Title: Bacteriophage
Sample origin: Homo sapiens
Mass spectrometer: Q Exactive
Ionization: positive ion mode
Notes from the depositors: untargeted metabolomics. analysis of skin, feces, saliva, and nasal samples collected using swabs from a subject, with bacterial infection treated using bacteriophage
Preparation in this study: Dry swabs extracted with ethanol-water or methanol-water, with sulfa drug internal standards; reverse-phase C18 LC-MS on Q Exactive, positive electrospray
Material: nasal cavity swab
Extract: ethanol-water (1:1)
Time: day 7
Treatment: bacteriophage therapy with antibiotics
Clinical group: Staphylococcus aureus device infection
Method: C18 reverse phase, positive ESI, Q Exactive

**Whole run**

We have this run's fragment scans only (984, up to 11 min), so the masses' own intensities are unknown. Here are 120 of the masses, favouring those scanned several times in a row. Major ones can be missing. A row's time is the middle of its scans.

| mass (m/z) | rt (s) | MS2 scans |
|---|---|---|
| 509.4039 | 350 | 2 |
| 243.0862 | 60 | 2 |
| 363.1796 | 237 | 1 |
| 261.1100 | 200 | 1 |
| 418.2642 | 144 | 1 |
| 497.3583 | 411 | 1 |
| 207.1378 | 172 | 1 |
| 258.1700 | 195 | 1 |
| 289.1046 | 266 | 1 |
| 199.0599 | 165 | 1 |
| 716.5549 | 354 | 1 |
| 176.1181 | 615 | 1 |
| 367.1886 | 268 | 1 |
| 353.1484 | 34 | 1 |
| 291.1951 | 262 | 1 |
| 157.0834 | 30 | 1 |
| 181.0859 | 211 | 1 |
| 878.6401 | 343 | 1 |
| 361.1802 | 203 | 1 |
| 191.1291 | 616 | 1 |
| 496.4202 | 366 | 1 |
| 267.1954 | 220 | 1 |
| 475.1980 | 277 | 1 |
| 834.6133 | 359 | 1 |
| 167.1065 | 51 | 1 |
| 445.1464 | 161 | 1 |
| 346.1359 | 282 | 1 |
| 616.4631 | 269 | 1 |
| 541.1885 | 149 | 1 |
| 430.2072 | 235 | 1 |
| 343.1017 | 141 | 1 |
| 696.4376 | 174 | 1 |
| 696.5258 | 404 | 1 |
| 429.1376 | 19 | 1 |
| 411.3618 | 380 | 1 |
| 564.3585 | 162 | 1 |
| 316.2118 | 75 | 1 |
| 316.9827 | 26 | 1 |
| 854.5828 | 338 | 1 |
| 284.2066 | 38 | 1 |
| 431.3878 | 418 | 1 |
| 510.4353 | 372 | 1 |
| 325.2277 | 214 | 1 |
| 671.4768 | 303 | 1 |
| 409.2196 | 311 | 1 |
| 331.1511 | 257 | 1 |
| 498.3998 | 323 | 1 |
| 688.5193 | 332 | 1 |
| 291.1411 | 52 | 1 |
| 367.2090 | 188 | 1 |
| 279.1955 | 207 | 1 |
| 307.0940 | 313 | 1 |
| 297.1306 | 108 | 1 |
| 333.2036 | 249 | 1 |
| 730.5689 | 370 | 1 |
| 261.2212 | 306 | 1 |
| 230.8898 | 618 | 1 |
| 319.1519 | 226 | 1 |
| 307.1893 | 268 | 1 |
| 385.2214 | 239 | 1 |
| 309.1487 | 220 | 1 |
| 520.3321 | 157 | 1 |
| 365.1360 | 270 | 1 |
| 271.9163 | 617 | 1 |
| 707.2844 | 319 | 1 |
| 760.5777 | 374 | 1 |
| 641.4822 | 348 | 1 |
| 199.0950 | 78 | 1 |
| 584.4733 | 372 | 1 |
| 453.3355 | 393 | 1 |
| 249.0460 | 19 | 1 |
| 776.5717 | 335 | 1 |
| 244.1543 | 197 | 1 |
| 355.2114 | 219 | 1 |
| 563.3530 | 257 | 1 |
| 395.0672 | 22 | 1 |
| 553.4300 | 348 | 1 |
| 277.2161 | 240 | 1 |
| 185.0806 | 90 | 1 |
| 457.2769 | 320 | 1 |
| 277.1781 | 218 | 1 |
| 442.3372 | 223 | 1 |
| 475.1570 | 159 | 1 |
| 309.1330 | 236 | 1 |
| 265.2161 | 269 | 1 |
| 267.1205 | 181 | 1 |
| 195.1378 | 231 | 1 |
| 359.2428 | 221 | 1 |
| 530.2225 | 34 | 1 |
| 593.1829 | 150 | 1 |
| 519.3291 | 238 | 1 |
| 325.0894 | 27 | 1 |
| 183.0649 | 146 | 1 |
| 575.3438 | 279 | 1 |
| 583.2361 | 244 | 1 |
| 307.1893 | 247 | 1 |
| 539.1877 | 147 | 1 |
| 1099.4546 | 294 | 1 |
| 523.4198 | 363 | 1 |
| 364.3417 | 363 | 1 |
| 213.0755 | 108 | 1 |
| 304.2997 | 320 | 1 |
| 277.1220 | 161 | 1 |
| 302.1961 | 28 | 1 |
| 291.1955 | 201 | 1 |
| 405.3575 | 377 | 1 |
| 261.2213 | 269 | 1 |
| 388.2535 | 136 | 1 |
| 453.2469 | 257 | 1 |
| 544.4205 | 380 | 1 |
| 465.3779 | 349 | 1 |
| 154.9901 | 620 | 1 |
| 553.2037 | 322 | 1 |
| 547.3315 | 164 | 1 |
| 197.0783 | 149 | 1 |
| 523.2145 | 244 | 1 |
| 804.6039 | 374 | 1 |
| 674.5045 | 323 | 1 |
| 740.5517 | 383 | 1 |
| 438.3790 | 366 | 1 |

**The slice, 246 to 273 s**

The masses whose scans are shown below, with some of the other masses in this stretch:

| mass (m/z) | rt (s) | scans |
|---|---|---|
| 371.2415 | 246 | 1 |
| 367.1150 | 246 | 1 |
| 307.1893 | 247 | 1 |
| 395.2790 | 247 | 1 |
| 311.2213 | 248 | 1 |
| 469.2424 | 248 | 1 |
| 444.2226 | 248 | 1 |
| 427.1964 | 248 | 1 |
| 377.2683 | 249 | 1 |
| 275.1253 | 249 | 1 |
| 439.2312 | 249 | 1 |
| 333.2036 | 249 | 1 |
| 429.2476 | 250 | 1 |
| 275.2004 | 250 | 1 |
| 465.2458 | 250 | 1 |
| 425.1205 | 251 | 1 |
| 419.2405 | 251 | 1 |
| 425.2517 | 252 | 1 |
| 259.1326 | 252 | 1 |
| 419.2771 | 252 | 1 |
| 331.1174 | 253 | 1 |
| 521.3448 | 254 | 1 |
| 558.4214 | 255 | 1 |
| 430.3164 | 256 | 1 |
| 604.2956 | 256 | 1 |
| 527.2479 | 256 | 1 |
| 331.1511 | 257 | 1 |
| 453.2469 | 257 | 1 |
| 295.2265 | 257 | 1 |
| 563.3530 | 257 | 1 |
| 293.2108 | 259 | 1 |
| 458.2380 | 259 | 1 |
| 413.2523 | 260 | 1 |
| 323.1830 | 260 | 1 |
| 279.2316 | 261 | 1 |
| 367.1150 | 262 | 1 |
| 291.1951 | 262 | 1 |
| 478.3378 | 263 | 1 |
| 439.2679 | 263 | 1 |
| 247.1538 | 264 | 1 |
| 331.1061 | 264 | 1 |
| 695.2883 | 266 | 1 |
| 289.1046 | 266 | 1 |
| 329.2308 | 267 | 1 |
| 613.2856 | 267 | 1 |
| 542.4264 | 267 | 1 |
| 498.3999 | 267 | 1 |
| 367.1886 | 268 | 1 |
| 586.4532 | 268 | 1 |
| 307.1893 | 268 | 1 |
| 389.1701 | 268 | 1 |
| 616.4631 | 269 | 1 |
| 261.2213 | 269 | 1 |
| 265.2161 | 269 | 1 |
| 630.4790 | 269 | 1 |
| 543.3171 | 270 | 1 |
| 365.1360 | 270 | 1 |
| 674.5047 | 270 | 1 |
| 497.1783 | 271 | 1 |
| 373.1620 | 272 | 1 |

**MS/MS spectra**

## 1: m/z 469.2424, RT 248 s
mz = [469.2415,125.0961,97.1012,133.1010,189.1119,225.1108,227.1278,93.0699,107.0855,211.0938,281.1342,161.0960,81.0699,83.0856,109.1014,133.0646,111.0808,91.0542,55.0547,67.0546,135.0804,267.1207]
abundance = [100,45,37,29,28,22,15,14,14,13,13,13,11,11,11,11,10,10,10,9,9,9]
Ion formula probably C24H37O9+.
Peaks: 469.2415 C24H37O9+ precursor | 227.1278 C12H19O4+ | 189.1119 C9H17O4+ | 161.0960 C11H13O+ | 135.0804 C9H11O+ | 133.1010 C10H13+ | 133.0646 C9H9O+ | 125.0961 C8H13O+ | 111.0808 C7H11O+ | 109.1014 C8H13+ | 107.0855 C8H11+ | 97.1012 C7H13+ | 93.0699 C7H9+ | 91.0542 C7H7+ | 83.0856 C6H11+ | 81.0699 C6H9+ | 67.0546 C5H7+ | 55.0547 C4H7+

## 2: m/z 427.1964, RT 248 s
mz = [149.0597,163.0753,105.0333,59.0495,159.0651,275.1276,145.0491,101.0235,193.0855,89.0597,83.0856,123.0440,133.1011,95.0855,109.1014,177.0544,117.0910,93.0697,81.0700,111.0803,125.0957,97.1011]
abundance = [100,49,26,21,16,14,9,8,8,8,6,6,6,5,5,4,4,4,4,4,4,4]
Formula candidates: C21H31O9+ 0.86. If right, neutral C21H30O9, [M+H]+. If C21H31O9+: fragments: 275.1276 C16H19O4+, 193.0855 C11H13O3+, 177.0544 C10H9O3+, 163.0753 C10H11O2+, 159.0651 C7H11O4+, 149.0597 C9H9O2+, 145.0491 C6H9O4+, 133.1011 C10H13+, 123.0440 C7H7O2+, 117.0910 C6H13O2+, 109.1014 C8H13+, 105.0333 C7H5O+, 101.0235 C4H5O3+, 95.0855 C7H11+, 93.0697 C7H9+, 89.0597 C4H9O2+, 83.0856 C6H11+, 59.0495 C3H7O+.

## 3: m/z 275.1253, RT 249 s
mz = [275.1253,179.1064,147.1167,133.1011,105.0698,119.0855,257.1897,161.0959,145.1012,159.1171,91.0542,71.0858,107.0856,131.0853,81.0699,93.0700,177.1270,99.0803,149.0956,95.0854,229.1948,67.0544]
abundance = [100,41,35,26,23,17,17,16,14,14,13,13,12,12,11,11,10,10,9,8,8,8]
Ion formula probably C14H20NaO4+.
Peaks: 275.1253 C14H20NaO4+ precursor | 179.1064 C11H15O2+ (loss of C3H5NaO2) | 177.1270 C12H17O+ (loss of C2H3NaO3) | 161.0959 C11H13O+ (loss of C3H7NaO3) | 159.1171 C12H15+ (loss of C2H5NaO4) | 149.0956 C10H13O+ (loss of C4H7NaO3) | 147.1167 C11H15+ (loss of C3H5NaO4) | 145.1012 C11H13+ (loss of C3H7NaO4) | 133.1011 C10H13+ (loss of C4H7NaO4) | 131.0853 C10H11+ (loss of C4H9NaO4) | 119.0855 C9H11+ (loss of C5H9NaO4) | 107.0856 C8H11+ (loss of C6H9NaO4) | 105.0698 C8H9+ (loss of C6H11NaO4) | 99.0803 C6H11O+ (loss of C8H9NaO3) | 95.0854 C7H11+ (loss of C7H9NaO4) | 93.0700 C7H9+ (loss of C7H11NaO4) | 91.0542 C7H7+ (loss of C7H13NaO4) | 81.0699 C6H9+ (loss of C8H11NaO4) | 71.0858 C5H11+ | 67.0544 C5H7+

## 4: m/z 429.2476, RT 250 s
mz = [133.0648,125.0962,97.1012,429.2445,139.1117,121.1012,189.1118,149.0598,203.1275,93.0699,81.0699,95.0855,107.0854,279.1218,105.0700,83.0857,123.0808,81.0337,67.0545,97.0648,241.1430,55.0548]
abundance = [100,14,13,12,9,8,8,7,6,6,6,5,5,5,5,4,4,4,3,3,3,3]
C22H37O8+; most likely C22H36O8 as [M+H]+. No structure assigned. A better scan would help confirm this.
Peaks: 429.2445 C22H37O8+ precursor | 203.1275 C10H19O4+ | 189.1118 C9H17O4+ | 149.0598 C9H9O2+ | 139.1117 C9H15O+ | 133.0648 C9H9O+ | 125.0962 C8H13O+ | 123.0808 C8H11O+ | 121.1012 C9H13+ | 107.0854 C8H11+ | 105.0700 C8H9+ | 97.1012 C7H13+ | 95.0855 C7H11+ | 93.0699 C7H9+ | 83.0857 C6H11+ | 81.0699 C6H9+

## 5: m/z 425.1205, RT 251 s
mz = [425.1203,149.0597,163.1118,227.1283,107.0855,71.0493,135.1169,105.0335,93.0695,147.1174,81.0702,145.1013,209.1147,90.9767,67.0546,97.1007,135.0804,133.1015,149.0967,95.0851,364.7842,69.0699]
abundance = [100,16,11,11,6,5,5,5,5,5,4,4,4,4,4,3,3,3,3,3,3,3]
Ion formula probably C21H22NaO8+. A better scan would help confirm this.
Peaks: 425.1203 C21H22NaO8+ precursor | 163.1118 C11H15O+ | 149.0967 C10H13O+ | 149.0597 C9H9O2+ | 147.1174 C11H15+ | 145.1013 C11H13+ | 135.1169 C10H15+ | 135.0804 C9H11O+ | 133.1015 C10H13+ | 107.0855 C8H11+ | 105.0335 C7H5O+ | 97.1007 C7H13+ | 95.0851 C7H11+ | 93.0695 C7H9+ | 81.0702 C6H9+ | 71.0493 C4H7O+ | 69.0699 C5H9+ | 67.0546 C5H7+

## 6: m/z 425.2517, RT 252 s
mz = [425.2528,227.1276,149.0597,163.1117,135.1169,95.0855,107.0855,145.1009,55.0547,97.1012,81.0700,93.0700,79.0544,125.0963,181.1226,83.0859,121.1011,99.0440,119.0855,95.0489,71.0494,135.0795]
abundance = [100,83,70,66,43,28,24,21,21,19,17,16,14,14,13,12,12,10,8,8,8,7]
C23H37O7+; most likely C23H36O7 as [M+H]+. No structure assigned.
Peaks: 425.2528 C23H37O7+ precursor | 227.1276 C12H19O4+ (loss of C11H18O3) | 181.1226 C11H17O2+ | 163.1117 C11H15O+ | 149.0597 C9H9O2+ | 145.1009 C11H13+ | 135.1169 C10H15+ | 135.0795 C9H11O+ | 125.0963 C8H13O+ | 121.1011 C9H13+ | 119.0855 C9H11+ | 107.0855 C8H11+ | 99.0440 C5H7O2+ | 97.1012 C7H13+ | 95.0855 C7H11+ | 95.0489 C6H7O+ | 93.0700 C7H9+ | 83.0859 C6H11+ | 81.0700 C6H9+ | 79.0544 C6H7+ | 71.0494 C4H7O+ | 55.0547 C4H7+

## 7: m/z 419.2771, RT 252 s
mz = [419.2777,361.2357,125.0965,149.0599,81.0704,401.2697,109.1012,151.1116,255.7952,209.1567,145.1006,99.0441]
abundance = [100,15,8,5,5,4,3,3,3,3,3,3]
Tentatively CC1CCC2C3(C)COC(C)(C)OC3CCC2(C)C12CCC(CO)(CCO)O2 (C23H40O5, [M+Na]+).
Chance of each structure for C23H40O5 [M+Na]+: CC1CCC2C3(C)COC(C)(C)OC3CCC2(C)C12CCC(CO)(CCO)O2: 57% | something else: 43%
Peaks: 419.2777 C23H40NaO5+ precursor | 361.2357 C20H34NaO4+ (loss of C3H6O) | 151.1116 C10H15O+ | 149.0599 C9H9O2+ | 145.1006 C11H13+ | 125.0965 C8H13O+ | 109.1012 C8H13+ | 99.0441 C5H7O2+ | 81.0704 C6H9+

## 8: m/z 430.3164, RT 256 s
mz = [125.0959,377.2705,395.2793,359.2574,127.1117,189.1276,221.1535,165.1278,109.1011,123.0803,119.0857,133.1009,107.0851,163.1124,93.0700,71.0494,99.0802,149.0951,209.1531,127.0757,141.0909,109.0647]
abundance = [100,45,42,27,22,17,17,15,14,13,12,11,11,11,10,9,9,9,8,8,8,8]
C23H44NO6+; most likely C23H40O6 as [M+NH4]+. No structure assigned.
Peaks: 395.2793 C23H39O5+ (loss of H2O + NH3) | 359.2574 C23H35O3+ | 221.1535 C14H21O2+ | 209.1531 C13H21O2+ | 189.1276 C13H17O+ | 165.1278 C11H17O+ | 163.1124 C11H15O+ | 149.0951 C10H13O+ | 141.0909 C8H13O2+ | 133.1009 C10H13+ | 127.1117 C8H15O+ | 127.0757 C7H11O2+ | 125.0959 C8H13O+ | 123.0803 C8H11O+ | 119.0857 C9H11+ | 109.1011 C8H13+ | 109.0647 C7H9O+ | 107.0851 C8H11+ | 99.0802 C6H11O+ | 93.0700 C7H9+ | 71.0494 C4H7O+

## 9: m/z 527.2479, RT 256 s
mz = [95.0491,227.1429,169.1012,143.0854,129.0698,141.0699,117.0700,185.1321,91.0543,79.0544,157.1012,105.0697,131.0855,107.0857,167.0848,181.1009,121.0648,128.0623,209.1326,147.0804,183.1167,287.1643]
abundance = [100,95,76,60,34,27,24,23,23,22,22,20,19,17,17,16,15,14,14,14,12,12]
C26H39O11+; most likely C26H38O11 as [M+H]+. No structure assigned.
Peaks: 287.1643 C18H23O3+ | 227.1429 C16H19O+ | 209.1326 C16H17+ | 185.1321 C14H17+ | 183.1167 C14H15+ | 181.1009 C14H13+ | 169.1012 C13H13+ | 167.0848 C13H11+ | 157.1012 C12H13+ | 147.0804 C10H11O+ | 143.0854 C11H11+ | 141.0699 C11H9+ | 131.0855 C10H11+ | 129.0698 C10H9+ | 128.0623 C10H8+• | 121.0648 C8H9O+ | 117.0700 C9H9+ | 107.0857 C8H11+ | 105.0697 C8H9+ | 95.0491 C6H7O+ | 91.0543 C7H7+ | 79.0544 C6H7+

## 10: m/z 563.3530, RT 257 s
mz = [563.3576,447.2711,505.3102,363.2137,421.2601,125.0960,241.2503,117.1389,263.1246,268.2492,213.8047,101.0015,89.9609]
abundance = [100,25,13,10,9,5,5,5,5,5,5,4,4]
Ion formula probably C30H52NaO8+. A better scan would help confirm this.

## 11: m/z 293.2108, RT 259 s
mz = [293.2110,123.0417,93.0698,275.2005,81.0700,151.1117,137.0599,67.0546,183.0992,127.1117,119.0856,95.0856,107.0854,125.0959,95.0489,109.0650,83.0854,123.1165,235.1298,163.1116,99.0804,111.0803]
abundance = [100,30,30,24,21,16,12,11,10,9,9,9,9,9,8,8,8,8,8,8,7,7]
Ion formula C18H29O3+; adduct and structure open.
Peaks: 293.2110 C18H29O3+ precursor | 275.2005 C18H27O2+ (loss of H2O) | 163.1116 C11H15O+ (loss of C7H14O2) | 151.1117 C10H15O+ (loss of C8H14O2) | 137.0599 C8H9O2+ (loss of C10H20O) | 127.1117 C8H15O+ (loss of C10H14O2) | 125.0959 C8H13O+ (loss of C10H16O2) | 123.1165 C9H15+ (loss of C9H14O3) | 119.0856 C9H11+ (loss of C9H18O3) | 111.0803 C7H11O+ (loss of C11H18O2) | 109.0650 C7H9O+ (loss of C11H20O2) | 107.0854 C8H11+ (loss of C10H18O3) | 99.0804 C6H11O+ (loss of C12H18O2) | 95.0856 C7H11+ (loss of C11H18O3) | 95.0489 C6H7O+ (loss of C12H22O2) | 93.0698 C7H9+ | 83.0854 C6H11+ | 81.0700 C6H9+ | 67.0546 C5H7+

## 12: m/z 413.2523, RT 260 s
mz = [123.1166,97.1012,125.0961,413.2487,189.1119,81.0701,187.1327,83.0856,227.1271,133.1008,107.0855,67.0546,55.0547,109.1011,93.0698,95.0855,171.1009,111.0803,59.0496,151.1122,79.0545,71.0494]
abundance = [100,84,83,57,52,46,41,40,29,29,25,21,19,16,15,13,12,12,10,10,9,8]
Formula candidates: C22H37O7+ 0.66. If right, neutral C22H36O7, [M+H]+. If C22H37O7+: assigned product ions: 227.1271 C12H19O4+, 189.1119 C9H17O4+, 187.1327 C10H19O3+, 171.1009 C9H15O3+, 151.1122 C10H15O+, 133.1008 C10H13+, 125.0961 C8H13O+, 123.1166 C9H15+, 111.0803 C7H11O+, 109.1011 C8H13+, 107.0855 C8H11+, 97.1012 C7H13+, 95.0855 C7H11+, 93.0698 C7H9+, 83.0856 C6H11+, 81.0701 C6H9+, 79.0545 C6H7+, 71.0494 C4H7O+, 67.0546 C5H7+, 59.0496 C3H7O+, 55.0547 C4H7+.

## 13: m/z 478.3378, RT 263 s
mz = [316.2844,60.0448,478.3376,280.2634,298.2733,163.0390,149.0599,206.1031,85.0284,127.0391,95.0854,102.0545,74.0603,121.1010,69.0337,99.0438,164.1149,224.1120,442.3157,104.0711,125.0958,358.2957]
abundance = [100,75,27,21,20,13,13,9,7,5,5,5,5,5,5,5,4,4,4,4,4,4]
Tentatively the lipid HexCer 18:0;O2 (C24H47NO8, [M+H]+).
Peaks: 478.3376 C24H48NO8+ precursor | 442.3157 C24H44NO6+ (loss of 2 H2O) | 358.2957 C20H40NO4+ (loss of C4H8O4) | 316.2844 C18H38NO3+ (loss of C6H10O5) | 298.2733 C18H36NO2+ (loss of C6H12O6) | 280.2634 C18H34NO+ (loss of C6H14O7) | 224.1120 C8H18NO6+ | 206.1031 C8H16NO5+ | 163.0390 C9H7O3+ | 149.0599 C9H9O2+ | 127.0391 C6H7O3+ | 125.0958 C8H13O+ | 121.1010 C9H13+ | 104.0711 C4H10NO2+ | 102.0545 C4H8NO2+ | 99.0438 C5H7O2+ | 95.0854 C7H11+ | 85.0284 C4H5O2+ | 74.0603 C3H8NO+ | 69.0337 C4H5O+ | 60.0448 C2H6NO+

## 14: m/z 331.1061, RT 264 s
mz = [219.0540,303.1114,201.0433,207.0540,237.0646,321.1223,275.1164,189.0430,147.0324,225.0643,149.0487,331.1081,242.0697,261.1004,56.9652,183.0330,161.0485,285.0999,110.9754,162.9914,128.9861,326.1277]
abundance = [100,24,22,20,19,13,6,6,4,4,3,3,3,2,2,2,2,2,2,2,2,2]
Likely metal adduct ion.

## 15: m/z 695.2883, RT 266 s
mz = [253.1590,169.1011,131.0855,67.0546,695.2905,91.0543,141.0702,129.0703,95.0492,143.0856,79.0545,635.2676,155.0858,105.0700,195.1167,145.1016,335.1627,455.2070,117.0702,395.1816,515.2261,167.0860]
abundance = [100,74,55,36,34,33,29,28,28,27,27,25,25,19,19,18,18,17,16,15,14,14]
C32H48NaO15+; most likely C32H48O15 as [M+Na]+. No structure assigned. This ion alone may not settle the call.
Peaks: 695.2905 C32H48NaO15+ precursor | 635.2676 C30H44NaO13+ (loss of C2H4O2) | 515.2261 C26H36NaO9+ (loss of C6H12O6) | 395.1816 C22H28NaO5+ | 335.1627 C20H24NaO3+ | 253.1590 C18H21O+ | 195.1167 C15H15+ | 169.1011 C13H13+ | 167.0860 C13H11+ | 155.0858 C12H11+ | 145.1016 C11H13+ | 143.0856 C11H11+ | 141.0702 C11H9+ | 131.0855 C10H11+ | 129.0703 C10H9+ | 117.0702 C9H9+ | 105.0700 C8H9+ | 95.0492 C6H7O+ | 91.0543 C7H7+ | 79.0545 C6H7+ | 67.0546 C5H7+

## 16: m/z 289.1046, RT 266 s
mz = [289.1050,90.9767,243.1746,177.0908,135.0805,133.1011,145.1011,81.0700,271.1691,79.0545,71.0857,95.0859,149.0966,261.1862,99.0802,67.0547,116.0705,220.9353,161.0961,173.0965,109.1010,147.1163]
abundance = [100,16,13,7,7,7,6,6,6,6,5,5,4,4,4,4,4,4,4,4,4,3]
C14H18NaO5+; most likely C14H18O5 as [M+Na]+. No structure assigned.
Peaks: 289.1050 C14H18NaO5+ precursor | 177.0908 C11H13O2+ (loss of C3H5NaO3) | 173.0965 C12H13O+ (loss of C2H5NaO4) | 161.0961 C11H13O+ (loss of C3H5NaO4) | 149.0966 C10H13O+ (loss of C4H5NaO4) | 147.1163 C11H15+ (loss of C3H3NaO5) | 145.1011 C11H13+ (loss of C3H5NaO5) | 135.0805 C9H11O+ (loss of C5H7NaO4) | 133.1011 C10H13+ (loss of C4H5NaO5) | 109.1010 C8H13+ (loss of C6H5NaO5) | 99.0802 C6H11O+ (loss of C8H7NaO4) | 95.0859 C7H11+ (loss of C7H7NaO5) | 81.0700 C6H9+ | 79.0545 C6H7+ | 71.0857 C5H11+ | 67.0547 C5H7+

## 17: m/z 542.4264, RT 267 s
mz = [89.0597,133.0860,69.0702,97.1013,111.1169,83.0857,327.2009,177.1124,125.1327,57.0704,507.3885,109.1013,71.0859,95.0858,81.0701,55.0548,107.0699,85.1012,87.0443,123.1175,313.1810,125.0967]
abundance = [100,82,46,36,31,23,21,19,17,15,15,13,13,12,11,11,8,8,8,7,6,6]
C27H60NO9+; most likely C27H56O9 as [M+NH4]+. No structure assigned. Likely class: Organooxygen compounds.
Chance of each structure for C27H56O9 [M+NH4]+: CCCCCCCCCCCC(O)COCCOCCOCCOCCOCCOCCOCCO (in silico): 9% | CCCCCCCCCCCCOCOCCOCCOCCOCCOCCOCCOCCO: 5% | something else: 86%
Peaks: 507.3885 C27H55O8+ (loss of H2O + NH3) | 327.2009 C14H31O8+ | 177.1124 C8H17O4+ | 133.0860 C6H13O3+ | 125.1327 C9H17+ | 125.0967 C8H13O+ | 123.1175 C9H15+ | 111.1169 C8H15+ | 109.1013 C8H13+ | 107.0699 C4H11O3+ | 97.1013 C7H13+ | 95.0858 C7H11+ | 89.0597 C4H9O2+ | 87.0443 C4H7O2+ | 85.1012 C6H13+ | 83.0857 C6H11+ | 81.0701 C6H9+ | 71.0859 C5H11+ | 69.0702 C5H9+ | 57.0704 C4H9+ | 55.0548 C4H7+

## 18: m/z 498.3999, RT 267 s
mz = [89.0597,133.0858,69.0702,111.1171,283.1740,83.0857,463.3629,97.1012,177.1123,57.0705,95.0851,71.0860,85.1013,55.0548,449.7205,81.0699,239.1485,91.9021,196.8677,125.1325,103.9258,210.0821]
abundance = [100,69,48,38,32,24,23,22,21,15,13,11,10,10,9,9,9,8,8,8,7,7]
C25H56NO8+; most likely C25H52O8 as [M+NH4]+. No structure assigned.
Chance of each structure for C25H52O8 [M+NH4]+: CCCCCCCCCCCC(O)COCCOCCOCCOCCOCCOCCO (in silico): 10% | CCCCCCCCCCCOCCOCCOCCOCCOCCOCCOCCO: 4% | something else: 86%
Peaks: 463.3629 C25H51O7+ (loss of H2O + NH3) | 283.1740 C12H27O7+ | 239.1485 C10H23O6+ | 177.1123 C8H17O4+ | 133.0858 C6H13O3+ | 125.1325 C9H17+ | 111.1171 C8H15+ | 97.1012 C7H13+ | 95.0851 C7H11+ | 89.0597 C4H9O2+ | 85.1013 C6H13+ | 83.0857 C6H11+ | 81.0699 C6H9+ | 71.0860 C5H11+ | 69.0702 C5H9+ | 57.0705 C4H9+ | 55.0548 C4H7+

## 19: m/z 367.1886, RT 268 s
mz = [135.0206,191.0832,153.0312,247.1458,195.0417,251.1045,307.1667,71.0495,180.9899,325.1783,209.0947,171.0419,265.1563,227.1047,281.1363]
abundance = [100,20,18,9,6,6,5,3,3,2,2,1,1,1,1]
C16H32O7P+; most likely C16H31O7P as [M+H]+. No structure assigned. This ion alone may not settle the call.
Peaks: 307.1667 C14H28O5P+ (loss of C2H4O2) | 251.1045 C10H20O5P+ (loss of C6H12O2) | 247.1458 C12H24O3P+ (loss of C4H8O4) | 195.0417 C6H12O5P+ (loss of C10H20O2) | 191.0832 C8H16O3P+ (loss of C8H16O4) | 153.0312 C4H10O4P+ | 135.0206 C4H8O3P+

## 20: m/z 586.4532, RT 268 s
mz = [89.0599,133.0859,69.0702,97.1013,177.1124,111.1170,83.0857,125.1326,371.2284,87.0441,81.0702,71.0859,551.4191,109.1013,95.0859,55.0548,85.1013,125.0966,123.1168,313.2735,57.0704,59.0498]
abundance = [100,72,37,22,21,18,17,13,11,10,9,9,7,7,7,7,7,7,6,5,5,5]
C29H64NO10+; most likely C29H60O10 as [M+NH4]+. No structure assigned.
Chance of each structure for C29H60O10 [M+NH4]+: CCCCCCCCCCCC(O)COCCOCCOCCOCCOCCOCCOCCOCCO (in silico): 11% | CCCCCCCCCCCOCCOCCOCCOCCOCCOCCOCCOCCOCCO: 5% | something else: 84%
Peaks: 371.2284 C16H35O9+ | 313.2735 C19H37O3+ | 177.1124 C8H17O4+ | 133.0859 C6H13O3+ | 125.1326 C9H17+ | 125.0966 C8H13O+ | 123.1168 C9H15+ | 111.1170 C8H15+ | 109.1013 C8H13+ | 97.1013 C7H13+ | 95.0859 C7H11+ | 89.0599 C4H9O2+ | 87.0441 C4H7O2+ | 85.1013 C6H13+ | 83.0857 C6H11+ | 81.0702 C6H9+ | 71.0859 C5H11+ | 69.0702 C5H9+ | 59.0498 C3H7O+ | 57.0704 C4H9+ | 55.0548 C4H7+

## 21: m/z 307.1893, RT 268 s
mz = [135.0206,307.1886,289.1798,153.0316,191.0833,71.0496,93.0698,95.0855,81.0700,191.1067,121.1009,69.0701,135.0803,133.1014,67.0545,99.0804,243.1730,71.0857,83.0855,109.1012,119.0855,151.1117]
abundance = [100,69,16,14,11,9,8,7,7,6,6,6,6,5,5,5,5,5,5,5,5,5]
Ion formula probably C18H27O4+. A better scan would help confirm this. Much of the strong signal is not assigned to this ion.

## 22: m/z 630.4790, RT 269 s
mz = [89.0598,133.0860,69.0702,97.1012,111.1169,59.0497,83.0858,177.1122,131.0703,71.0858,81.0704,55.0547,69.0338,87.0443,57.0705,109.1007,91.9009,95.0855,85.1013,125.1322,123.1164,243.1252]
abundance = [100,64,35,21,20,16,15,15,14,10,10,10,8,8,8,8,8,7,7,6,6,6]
C31H68NO11+; most likely C31H64O11 as [M+NH4]+. No structure assigned.
Chance of each structure for C31H64O11 [M+NH4]+: CCCCCCCCCCCC(O)COCCOCCOCCOCCOCCOCCOCCOCCOCCO (in silico): 7% | CCCCCCCCCCCOCCOCCOCCOCCOCCOCCOCCOCCOCCOCCO: 3% | something else: 90%
Peaks: 177.1122 C8H17O4+ | 133.0860 C6H13O3+ | 131.0703 C6H11O3+ | 125.1322 C9H17+ | 123.1164 C9H15+ | 111.1169 C8H15+ | 109.1007 C8H13+ | 97.1012 C7H13+ | 95.0855 C7H11+ | 89.0598 C4H9O2+ | 87.0443 C4H7O2+ | 85.1013 C6H13+ | 83.0858 C6H11+ | 81.0704 C6H9+ | 71.0858 C5H11+ | 69.0702 C5H9+ | 69.0338 C4H5O+ | 59.0497 C3H7O+ | 57.0705 C4H9+ | 55.0547 C4H7+

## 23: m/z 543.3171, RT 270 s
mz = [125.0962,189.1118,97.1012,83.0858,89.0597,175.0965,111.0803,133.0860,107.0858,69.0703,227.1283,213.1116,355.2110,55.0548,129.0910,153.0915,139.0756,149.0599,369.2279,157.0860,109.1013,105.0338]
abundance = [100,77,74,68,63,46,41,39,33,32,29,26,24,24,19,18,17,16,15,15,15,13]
Ion formula probably C28H47O10+. A better scan would help confirm this.
Peaks: 369.2279 C20H33O6+ (loss of C8H14O4) | 355.2110 C19H31O6+ (loss of C9H16O4) | 227.1283 C12H19O4+ | 213.1116 C11H17O4+ | 189.1118 C9H17O4+ | 175.0965 C8H15O4+ | 157.0860 C8H13O3+ | 153.0915 C9H13O2+ | 149.0599 C9H9O2+ | 139.0756 C8H11O2+ | 133.0860 C6H13O3+ | 129.0910 C7H13O2+ | 125.0962 C8H13O+ | 111.0803 C7H11O+ | 109.1013 C8H13+ | 107.0858 C8H11+ | 105.0338 C7H5O+ | 97.1012 C7H13+ | 89.0597 C4H9O2+ | 83.0858 C6H11+ | 69.0703 C5H9+ | 55.0548 C4H7+

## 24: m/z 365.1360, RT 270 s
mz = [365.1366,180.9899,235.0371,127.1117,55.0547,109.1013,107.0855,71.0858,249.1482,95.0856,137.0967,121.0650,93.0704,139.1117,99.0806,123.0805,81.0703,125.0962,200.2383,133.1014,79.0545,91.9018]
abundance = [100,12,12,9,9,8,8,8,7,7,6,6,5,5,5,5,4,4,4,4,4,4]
Ion formula probably C20H22NaO5+.
Peaks: 365.1366 C20H22NaO5+ precursor | 235.0371 C13H8NaO3+ (loss of C7H14O2) | 139.1117 C9H15O+ | 137.0967 C9H13O+ | 133.1014 C10H13+ | 127.1117 C8H15O+ | 125.0962 C8H13O+ | 123.0805 C8H11O+ | 121.0650 C8H9O+ | 109.1013 C8H13+ | 107.0855 C8H11+ | 99.0806 C6H11O+ | 95.0856 C7H11+ | 93.0704 C7H9+ | 81.0703 C6H9+ | 79.0545 C6H7+ | 71.0858 C5H11+ | 55.0547 C4H7+

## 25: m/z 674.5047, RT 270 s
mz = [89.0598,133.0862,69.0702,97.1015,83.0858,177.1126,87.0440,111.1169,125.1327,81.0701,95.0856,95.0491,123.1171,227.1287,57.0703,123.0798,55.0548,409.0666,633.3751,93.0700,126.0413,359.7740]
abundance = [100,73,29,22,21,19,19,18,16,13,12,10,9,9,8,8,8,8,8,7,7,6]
[M+NH4]+ of C33H68O12; a weak lead is CCCCCCCCCCCOCCOCCOCCOCCOCCOCCOCCOCCOCCOCCOCCO or something close to it.
Peaks: 227.1287 C12H19O4+ | 177.1126 C8H17O4+ | 133.0862 C6H13O3+ | 125.1327 C9H17+ | 123.1171 C9H15+ | 123.0798 C8H11O+ | 111.1169 C8H15+ | 97.1015 C7H13+ | 95.0856 C7H11+ | 95.0491 C6H7O+ | 93.0700 C7H9+ | 89.0598 C4H9O2+ | 87.0440 C4H7O2+ | 83.0858 C6H11+ | 81.0701 C6H9+ | 69.0702 C5H9+ | 57.0703 C4H9+ | 55.0548 C4H7+

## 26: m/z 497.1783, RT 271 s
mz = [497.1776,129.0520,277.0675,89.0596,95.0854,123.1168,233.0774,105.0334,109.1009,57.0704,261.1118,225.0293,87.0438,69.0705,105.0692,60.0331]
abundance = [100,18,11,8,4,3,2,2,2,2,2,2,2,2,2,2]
C25H30NaO9+; most likely C25H30O9 as [M+Na]+. No structure assigned.
Peaks: 497.1776 C25H30NaO9+ precursor | 277.0675 C12H14NaO6+ | 261.1118 C15H17O4+ | 233.0774 C11H14NaO4+ | 129.0520 C4H10NaO3+ | 123.1168 C9H15+ | 109.1009 C8H13+ | 105.0692 C8H9+ | 105.0334 C7H5O+ | 95.0854 C7H11+ | 89.0596 C4H9O2+ | 87.0438 C4H7O2+ | 69.0705 C5H9+ | 57.0704 C4H9+

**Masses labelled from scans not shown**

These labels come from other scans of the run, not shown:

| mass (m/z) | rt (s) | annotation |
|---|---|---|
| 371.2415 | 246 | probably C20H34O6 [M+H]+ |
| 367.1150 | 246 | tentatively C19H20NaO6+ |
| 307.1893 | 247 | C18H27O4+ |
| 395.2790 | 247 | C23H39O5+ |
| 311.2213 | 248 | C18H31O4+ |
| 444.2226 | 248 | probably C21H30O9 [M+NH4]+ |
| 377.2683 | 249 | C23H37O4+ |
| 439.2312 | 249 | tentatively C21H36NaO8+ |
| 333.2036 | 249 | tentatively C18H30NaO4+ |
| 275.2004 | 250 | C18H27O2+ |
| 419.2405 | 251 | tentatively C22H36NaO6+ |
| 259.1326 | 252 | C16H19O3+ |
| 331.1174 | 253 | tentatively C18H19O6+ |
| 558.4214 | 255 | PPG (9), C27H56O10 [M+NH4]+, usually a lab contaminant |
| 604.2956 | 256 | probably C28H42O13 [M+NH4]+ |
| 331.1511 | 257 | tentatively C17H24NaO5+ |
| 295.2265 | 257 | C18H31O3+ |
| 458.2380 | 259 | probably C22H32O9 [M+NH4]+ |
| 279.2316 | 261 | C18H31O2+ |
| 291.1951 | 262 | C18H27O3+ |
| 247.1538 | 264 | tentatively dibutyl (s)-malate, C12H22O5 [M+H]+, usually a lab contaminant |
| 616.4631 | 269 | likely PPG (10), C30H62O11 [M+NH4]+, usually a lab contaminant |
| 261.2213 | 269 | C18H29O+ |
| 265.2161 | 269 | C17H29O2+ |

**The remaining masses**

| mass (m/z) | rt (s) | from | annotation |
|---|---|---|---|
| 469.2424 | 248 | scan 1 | tentatively C24H37O9+ |
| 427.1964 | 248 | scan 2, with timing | probably [M+H]+ of the molecule that gives 444.2226 (C21H30O9) |
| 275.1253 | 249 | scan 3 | tentatively C14H20NaO4+ |
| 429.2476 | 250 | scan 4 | probably C22H36O8 [M+H]+ |
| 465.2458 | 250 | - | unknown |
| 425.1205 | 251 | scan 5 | tentatively C21H22NaO8+ |
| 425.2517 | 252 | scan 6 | probably C23H36O7 [M+H]+ |
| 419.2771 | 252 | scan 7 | tentatively CC1CCC2C3(C)COC(C)(C)OC3CCC2(C)C12CCC(CO)(CCO)O2, C23H40O5 [M+Na]+ |
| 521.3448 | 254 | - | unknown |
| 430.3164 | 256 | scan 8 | probably C23H40O6 [M+NH4]+ |
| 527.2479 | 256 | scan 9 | probably C26H38O11 [M+H]+ |
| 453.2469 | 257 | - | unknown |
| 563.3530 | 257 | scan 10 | tentatively C30H52NaO8+ |
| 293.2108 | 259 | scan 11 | C18H29O3+ |
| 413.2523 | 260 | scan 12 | unknown |
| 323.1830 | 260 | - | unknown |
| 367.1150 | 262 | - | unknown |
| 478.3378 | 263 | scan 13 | tentatively HexCer 18:0;O2, C24H47NO8 [M+H]+ |
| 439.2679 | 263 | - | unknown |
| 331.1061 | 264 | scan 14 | probably a metal adduct ion |
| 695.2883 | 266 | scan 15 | probably C32H48O15 [M+Na]+ |
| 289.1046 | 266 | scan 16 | probably C14H18O5 [M+Na]+ |
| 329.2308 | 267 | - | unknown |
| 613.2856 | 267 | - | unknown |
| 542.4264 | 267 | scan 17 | probably C27H56O9 [M+NH4]+, in a PEG-type series, so probably a contaminant |
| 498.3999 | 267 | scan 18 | probably C25H52O8 [M+NH4]+, in a PEG-type series, so probably a contaminant |
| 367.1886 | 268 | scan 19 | probably C16H31O7P [M+H]+ |
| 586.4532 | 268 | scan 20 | probably C29H60O10 [M+NH4]+, in a PEG-type series, so probably a contaminant |
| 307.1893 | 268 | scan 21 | tentatively C18H27O4+ (the spectrum may be mixed) |
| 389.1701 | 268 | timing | probably [M+Na]+ of the molecule that gives 367.1886 (C16H31O7P) |
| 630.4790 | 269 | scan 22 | probably C31H64O11 [M+NH4]+, in a PEG-type series, so probably a contaminant |
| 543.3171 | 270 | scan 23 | tentatively C28H47O10+ |
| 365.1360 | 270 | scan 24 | tentatively C20H22NaO5+ |
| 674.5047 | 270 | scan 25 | tentatively CCCCCCCCCCCOCCOCCOCCOCCOCCOCCOCCOCCOCCOCCOCCO or an isomer, C33H68O12 [M+NH4]+, usually a lab contaminant |
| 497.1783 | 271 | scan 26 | probably C25H30O9 [M+Na]+ |
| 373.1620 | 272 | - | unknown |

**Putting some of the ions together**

- At 248 s, 2 masses probably come from one molecule, C21H30O9: 444.2226 [M+NH4]+ and 427.1964 [M+H]+.
- At 268 s, 2 masses probably come from one molecule, C16H31O7P: 367.1886 [M+H]+ and 389.1701 [M+Na]+.